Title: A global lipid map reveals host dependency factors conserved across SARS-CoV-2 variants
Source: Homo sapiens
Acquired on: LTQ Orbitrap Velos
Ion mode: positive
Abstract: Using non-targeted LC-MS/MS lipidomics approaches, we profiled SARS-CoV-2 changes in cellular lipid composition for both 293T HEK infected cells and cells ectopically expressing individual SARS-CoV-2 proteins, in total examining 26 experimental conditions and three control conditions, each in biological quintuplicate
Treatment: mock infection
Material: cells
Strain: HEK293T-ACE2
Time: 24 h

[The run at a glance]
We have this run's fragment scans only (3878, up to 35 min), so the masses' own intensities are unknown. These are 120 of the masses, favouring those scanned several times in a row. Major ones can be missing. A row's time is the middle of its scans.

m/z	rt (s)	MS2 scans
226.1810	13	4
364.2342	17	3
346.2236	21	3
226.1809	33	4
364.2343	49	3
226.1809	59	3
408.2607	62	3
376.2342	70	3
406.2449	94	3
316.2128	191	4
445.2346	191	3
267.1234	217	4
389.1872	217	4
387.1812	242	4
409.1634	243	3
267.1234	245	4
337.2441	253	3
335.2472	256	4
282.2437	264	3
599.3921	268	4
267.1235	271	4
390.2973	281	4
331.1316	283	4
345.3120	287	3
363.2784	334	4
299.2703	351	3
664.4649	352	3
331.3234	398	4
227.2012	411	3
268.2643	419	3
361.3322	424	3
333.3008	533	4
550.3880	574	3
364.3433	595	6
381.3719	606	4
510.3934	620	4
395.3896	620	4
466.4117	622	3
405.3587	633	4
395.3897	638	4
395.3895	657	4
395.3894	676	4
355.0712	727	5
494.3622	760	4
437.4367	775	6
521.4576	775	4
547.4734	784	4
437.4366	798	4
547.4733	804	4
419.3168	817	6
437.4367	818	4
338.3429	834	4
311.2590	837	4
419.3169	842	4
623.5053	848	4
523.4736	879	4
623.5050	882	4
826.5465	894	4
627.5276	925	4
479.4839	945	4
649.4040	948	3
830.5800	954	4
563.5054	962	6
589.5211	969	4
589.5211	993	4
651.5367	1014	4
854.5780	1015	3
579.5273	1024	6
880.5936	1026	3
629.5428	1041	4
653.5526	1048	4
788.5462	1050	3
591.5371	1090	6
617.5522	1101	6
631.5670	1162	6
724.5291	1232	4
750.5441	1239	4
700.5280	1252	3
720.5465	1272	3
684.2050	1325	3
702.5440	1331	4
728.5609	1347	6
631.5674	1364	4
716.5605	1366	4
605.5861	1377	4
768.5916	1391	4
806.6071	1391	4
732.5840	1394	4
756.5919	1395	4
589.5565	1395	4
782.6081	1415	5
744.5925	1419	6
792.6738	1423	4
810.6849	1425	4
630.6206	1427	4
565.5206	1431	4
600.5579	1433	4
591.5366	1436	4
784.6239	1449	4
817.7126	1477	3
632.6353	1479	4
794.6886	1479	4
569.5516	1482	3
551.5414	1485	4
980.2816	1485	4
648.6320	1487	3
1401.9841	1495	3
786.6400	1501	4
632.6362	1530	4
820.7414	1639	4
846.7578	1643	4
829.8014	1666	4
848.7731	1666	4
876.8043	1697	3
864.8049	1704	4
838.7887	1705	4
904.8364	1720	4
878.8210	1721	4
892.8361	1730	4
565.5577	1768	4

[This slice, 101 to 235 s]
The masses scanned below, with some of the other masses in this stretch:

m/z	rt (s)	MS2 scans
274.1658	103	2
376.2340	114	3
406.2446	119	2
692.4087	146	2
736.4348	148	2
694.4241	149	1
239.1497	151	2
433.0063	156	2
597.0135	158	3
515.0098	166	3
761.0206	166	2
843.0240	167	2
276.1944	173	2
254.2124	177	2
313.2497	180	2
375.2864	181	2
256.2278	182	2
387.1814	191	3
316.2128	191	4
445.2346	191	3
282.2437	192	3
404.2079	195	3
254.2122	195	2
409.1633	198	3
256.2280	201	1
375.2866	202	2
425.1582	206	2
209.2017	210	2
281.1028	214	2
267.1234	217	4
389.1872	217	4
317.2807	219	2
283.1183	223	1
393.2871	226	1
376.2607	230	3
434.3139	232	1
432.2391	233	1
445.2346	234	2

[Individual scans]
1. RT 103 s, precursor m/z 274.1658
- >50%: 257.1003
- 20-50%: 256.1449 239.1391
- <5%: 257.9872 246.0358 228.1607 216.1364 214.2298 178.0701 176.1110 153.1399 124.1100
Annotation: Composition C13H24NO5+; not identified further. A better scan would help confirm this. Much of the strong signal is not assigned to this ion.

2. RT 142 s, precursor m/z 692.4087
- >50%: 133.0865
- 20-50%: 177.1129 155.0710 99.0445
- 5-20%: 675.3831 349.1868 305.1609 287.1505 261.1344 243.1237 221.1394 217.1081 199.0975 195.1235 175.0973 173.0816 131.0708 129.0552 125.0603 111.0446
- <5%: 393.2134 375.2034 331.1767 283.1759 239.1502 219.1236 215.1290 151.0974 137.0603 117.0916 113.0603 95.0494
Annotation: Ion formula probably C30H62NO16+. Confidence 0.52.
Annotated peaks: 99.0445 = C5H7O2+; 111.0446 = C6H7O2+; 125.0603 = C7H9O2+; 129.0552 = C6H9O3+; 131.0708 = C6H11O3+; 133.0865 = C6H13O3+; 155.0710 = C8H11O3+; 173.0816 = C8H13O4+; 175.0973 = C8H15O4+; 177.1129 = C8H17O4+; 195.1235 = C8H19O5+; 199.0975 = C10H15O4+; 217.1081 = C10H17O5+; 221.1394 = C10H21O5+; 239.1502 = C10H23O6+; 243.1237 = C12H19O5+; 261.1344 = C12H21O6+; 283.1759 = C12H27O7+; 287.1505 = C14H23O6+; 305.1609 = C14H25O7+; 331.1767 = C16H27O7+; 349.1868 = C16H29O8+; 675.3831 = C30H59O16+ loss of NH3

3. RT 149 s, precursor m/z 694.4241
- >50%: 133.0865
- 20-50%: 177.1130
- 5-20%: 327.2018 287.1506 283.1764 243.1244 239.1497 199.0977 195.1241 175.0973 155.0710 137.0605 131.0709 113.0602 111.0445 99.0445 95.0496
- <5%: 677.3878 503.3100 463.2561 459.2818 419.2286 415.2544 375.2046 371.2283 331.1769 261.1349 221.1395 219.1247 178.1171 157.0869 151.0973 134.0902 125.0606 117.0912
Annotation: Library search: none. Formula candidates: C30H64NO16+ 0.26. Fragments with one fitting formula: 155.0710 C8H11O3+, 133.0865 C6H13O3+, 131.0709 C6H11O3+, 113.0602 C6H9O2+, 111.0445 C6H7O2+, 99.0445 C5H7O2+, 95.0496 C6H7O+. Possible markers: 133.0865 (polyethylene glycol unit).

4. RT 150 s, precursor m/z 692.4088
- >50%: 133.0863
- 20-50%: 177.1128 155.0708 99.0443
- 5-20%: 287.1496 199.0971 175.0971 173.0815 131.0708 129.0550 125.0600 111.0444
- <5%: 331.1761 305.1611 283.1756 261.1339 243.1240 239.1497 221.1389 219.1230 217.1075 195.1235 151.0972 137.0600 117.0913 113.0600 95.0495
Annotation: Ion formula probably C30H62NO16+. Confidence 0.52.
Annotated peaks: 99.0443 = C5H7O2+; 111.0444 = C6H7O2+; 113.0600 = C6H9O2+; 125.0600 = C7H9O2+; 129.0550 = C6H9O3+; 131.0708 = C6H11O3+; 133.0863 = C6H13O3+; 137.0600 = C8H9O2+; 155.0708 = C8H11O3+; 173.0815 = C8H13O4+; 175.0971 = C8H15O4+; 177.1128 = C8H17O4+; 199.0971 = C10H15O4+; 243.1240 = C12H19O5+; 261.1339 = C12H21O6+; 287.1496 = C14H23O6+

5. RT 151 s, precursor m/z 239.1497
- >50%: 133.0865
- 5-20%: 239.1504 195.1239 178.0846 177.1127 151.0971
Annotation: [M+H]+ of C10H22O6: pentaethylene glycol, OCCOCCOCCOCCOCCO. Confidence 0.93.
Candidates for C10H22O6 [M+H]+, with the chance of each: pentaethylene glycol, OCCOCCOCCOCCOCCO, p=0.93; something else, p=0.07
Annotated peaks: 133.0865 = C6H13O3+ from *CCOCCOCCO; 151.0971 = C6H15O4+ from *OCCOCCOCCO; 177.1127 = C8H17O4+ from *CCOCCOCCOCCO; 195.1239 = C8H19O5+ loss of C2H4O; 239.1504 = precursor

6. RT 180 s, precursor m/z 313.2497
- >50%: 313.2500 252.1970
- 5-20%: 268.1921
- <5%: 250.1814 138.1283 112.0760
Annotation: Level 4: C17H32N2O3 | [M+H]+.
Annotated peaks: 138.1283 = C9H16N+ loss of C8H17NO3; 252.1970 = C15H26NO2+ loss of C2H7NO; 268.1921 = C15H26NO3+ loss of C2H7N; 313.2500 = precursor

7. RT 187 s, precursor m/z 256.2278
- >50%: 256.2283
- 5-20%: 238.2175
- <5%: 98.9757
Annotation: Composition C15H30NO2+; not identified further. Confidence 0.99.
Annotated peaks: 238.2175 = C15H28NO+ loss of H2O; 256.2283 = precursor

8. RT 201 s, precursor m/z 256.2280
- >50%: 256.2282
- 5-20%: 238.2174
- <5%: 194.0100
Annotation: Composition C15H30NO2+; not identified further. Confidence 0.94.
Annotated peaks: 238.2174 = C15H28NO+ loss of H2O; 256.2282 = precursor

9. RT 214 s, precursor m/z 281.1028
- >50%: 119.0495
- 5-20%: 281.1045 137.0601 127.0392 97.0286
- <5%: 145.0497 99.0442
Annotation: Composition C14H17O6+; not identified further. Confidence 0.95.
Annotated peaks: 97.0286 = C5H5O2+ loss of C9H12O4; 119.0495 = C8H7O+ loss of C6H10O5; 127.0392 = C6H7O3+ loss of C8H10O3; 137.0601 = C8H9O2+ loss of C6H8O4; 281.1045 = precursor

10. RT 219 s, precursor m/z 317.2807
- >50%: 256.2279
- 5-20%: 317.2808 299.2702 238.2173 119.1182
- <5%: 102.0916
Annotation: Ion C17H37N2O3+, likely [M+H]+ of C17H36N2O3; structure open. Confidence 0.85.
Candidates for C17H36N2O3 [M+H]+, with the chance of each: O=C(CCCCCCCCCCCO)NCCCNCCO (in silico), p=0.08; CCCCCCCCCC(O)CC(=O)NCCCNCCO (in silico), p=0.07; something else, p=0.85
Annotated peaks: 119.1182 = C5H15N2O+ loss of C12H22O2; 238.2173 = C15H28NO+; 256.2279 = C15H30NO2+ loss of C2H7NO; 299.2702 = C17H35N2O2+ loss of H2O; 317.2808 = precursor

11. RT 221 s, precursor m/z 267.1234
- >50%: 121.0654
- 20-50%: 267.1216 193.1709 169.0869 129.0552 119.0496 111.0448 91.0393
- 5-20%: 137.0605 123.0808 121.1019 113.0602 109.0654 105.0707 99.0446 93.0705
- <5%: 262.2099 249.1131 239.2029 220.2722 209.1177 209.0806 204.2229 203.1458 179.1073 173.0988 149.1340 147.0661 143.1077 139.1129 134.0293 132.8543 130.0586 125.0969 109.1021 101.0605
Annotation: Ion formula probably C14H19O5+. Confidence 0.78.
Annotated peaks: 91.0393 = C3H7O3+ loss of C11H12O2; 93.0705 = C7H9+ loss of C7H10O5; 99.0446 = C5H7O2+ loss of C9H12O3; 105.0707 = C8H9+ loss of C6H10O5; 109.0654 = C7H9O+ loss of C7H10O4; 109.1021 = C8H13+ loss of C6H6O5; 111.0448 = C6H7O2+ loss of C8H12O3; 113.0602 = C6H9O2+ loss of C8H10O3; 119.0496 = C8H7O+ loss of C6H12O4; 121.0654 = C8H9O+ loss of C6H10O4; 121.1019 = C9H13+ loss of C5H6O5; 123.0808 = C8H11O+ loss of C6H8O4; 129.0552 = C6H9O3+ loss of C8H10O2; 137.0605 = C8H9O2+ loss of C6H10O3; 147.0661 = C6H11O4+ loss of C8H8O; 169.0869 = C9H13O3+ loss of C5H6O2; 267.1216 = precursor

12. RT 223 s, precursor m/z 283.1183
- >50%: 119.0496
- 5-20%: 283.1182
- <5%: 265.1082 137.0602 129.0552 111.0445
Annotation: Ion C14H19O6+, likely [M+H]+ of C14H18O6; structure open. Confidence 0.98.
Annotated peaks: 119.0496 = C8H7O+ loss of C6H12O5; 129.0552 = C6H9O3+ loss of C8H10O3; 137.0602 = C8H9O2+ loss of C6H10O4; 283.1182 = precursor

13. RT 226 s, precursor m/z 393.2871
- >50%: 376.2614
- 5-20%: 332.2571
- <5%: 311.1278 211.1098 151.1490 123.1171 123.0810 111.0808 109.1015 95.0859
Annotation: Ion formula probably C21H37N4O3+. Confidence 0.53.
Annotated peaks: 123.0810 = C8H11O+; 123.1171 = C9H15+; 376.2614 = C21H34N3O3+ loss of NH3

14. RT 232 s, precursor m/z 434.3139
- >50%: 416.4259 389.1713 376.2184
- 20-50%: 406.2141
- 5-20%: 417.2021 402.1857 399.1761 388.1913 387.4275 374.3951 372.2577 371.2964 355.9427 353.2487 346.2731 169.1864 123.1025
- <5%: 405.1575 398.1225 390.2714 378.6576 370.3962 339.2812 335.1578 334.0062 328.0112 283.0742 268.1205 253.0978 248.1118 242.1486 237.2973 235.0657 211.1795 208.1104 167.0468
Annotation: Ion formula probably C23H40N5O3+. Another ion of the same compound would help confirm this. Much of the strong signal is not assigned to this ion.

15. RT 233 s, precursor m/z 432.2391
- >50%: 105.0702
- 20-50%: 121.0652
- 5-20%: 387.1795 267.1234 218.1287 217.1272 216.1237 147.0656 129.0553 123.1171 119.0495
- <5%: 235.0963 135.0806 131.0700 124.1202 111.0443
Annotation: Ion formula probably C24H34NO6+. Confidence 0.85.
Annotated peaks: 105.0702 = C8H9+; 119.0495 = C8H7O+; 121.0652 = C8H9O+; 123.1171 = C9H15+; 129.0553 = C6H9O3+; 147.0656 = C6H11O4+; 216.1237 = C10H18NO4+; 267.1234 = C14H19O5+ loss of C10H15NO

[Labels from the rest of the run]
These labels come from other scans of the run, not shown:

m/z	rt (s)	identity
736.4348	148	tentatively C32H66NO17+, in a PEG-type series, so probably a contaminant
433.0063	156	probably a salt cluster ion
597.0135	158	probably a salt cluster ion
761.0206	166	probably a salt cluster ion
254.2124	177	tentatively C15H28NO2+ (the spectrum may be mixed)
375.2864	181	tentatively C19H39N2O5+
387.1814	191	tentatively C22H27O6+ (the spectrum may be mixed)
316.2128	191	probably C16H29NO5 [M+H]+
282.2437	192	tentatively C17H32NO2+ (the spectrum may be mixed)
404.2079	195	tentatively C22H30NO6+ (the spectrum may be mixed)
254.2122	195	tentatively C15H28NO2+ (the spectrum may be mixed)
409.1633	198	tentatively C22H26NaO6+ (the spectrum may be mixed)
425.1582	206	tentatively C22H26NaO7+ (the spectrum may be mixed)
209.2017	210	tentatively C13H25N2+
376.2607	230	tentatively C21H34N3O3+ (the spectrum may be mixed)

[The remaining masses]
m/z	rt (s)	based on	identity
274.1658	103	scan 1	probably C13H24NO5+ (the spectrum may be mixed)
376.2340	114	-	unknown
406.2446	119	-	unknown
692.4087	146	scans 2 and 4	tentatively C30H62NO16+, in a PEG-type series, so probably a contaminant
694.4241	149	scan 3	unknown
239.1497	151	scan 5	pentaethylene glycol, C10H22O6 [M+H]+, usually a lab contaminant
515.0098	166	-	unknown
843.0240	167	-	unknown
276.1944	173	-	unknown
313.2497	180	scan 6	probably C17H32N2O3 [M+H]+
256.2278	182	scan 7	C15H30NO2+
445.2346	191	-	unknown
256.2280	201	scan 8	C15H30NO2+
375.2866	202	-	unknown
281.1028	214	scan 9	C14H17O6+
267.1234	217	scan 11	tentatively C14H19O5+
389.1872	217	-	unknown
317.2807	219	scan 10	probably C17H36N2O3 [M+H]+
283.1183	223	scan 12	probably C14H18O6 [M+H]+
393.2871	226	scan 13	tentatively C21H37N4O3+
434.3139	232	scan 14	tentatively C23H40N5O3+ (the spectrum may be mixed)
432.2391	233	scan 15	tentatively C24H34NO6+
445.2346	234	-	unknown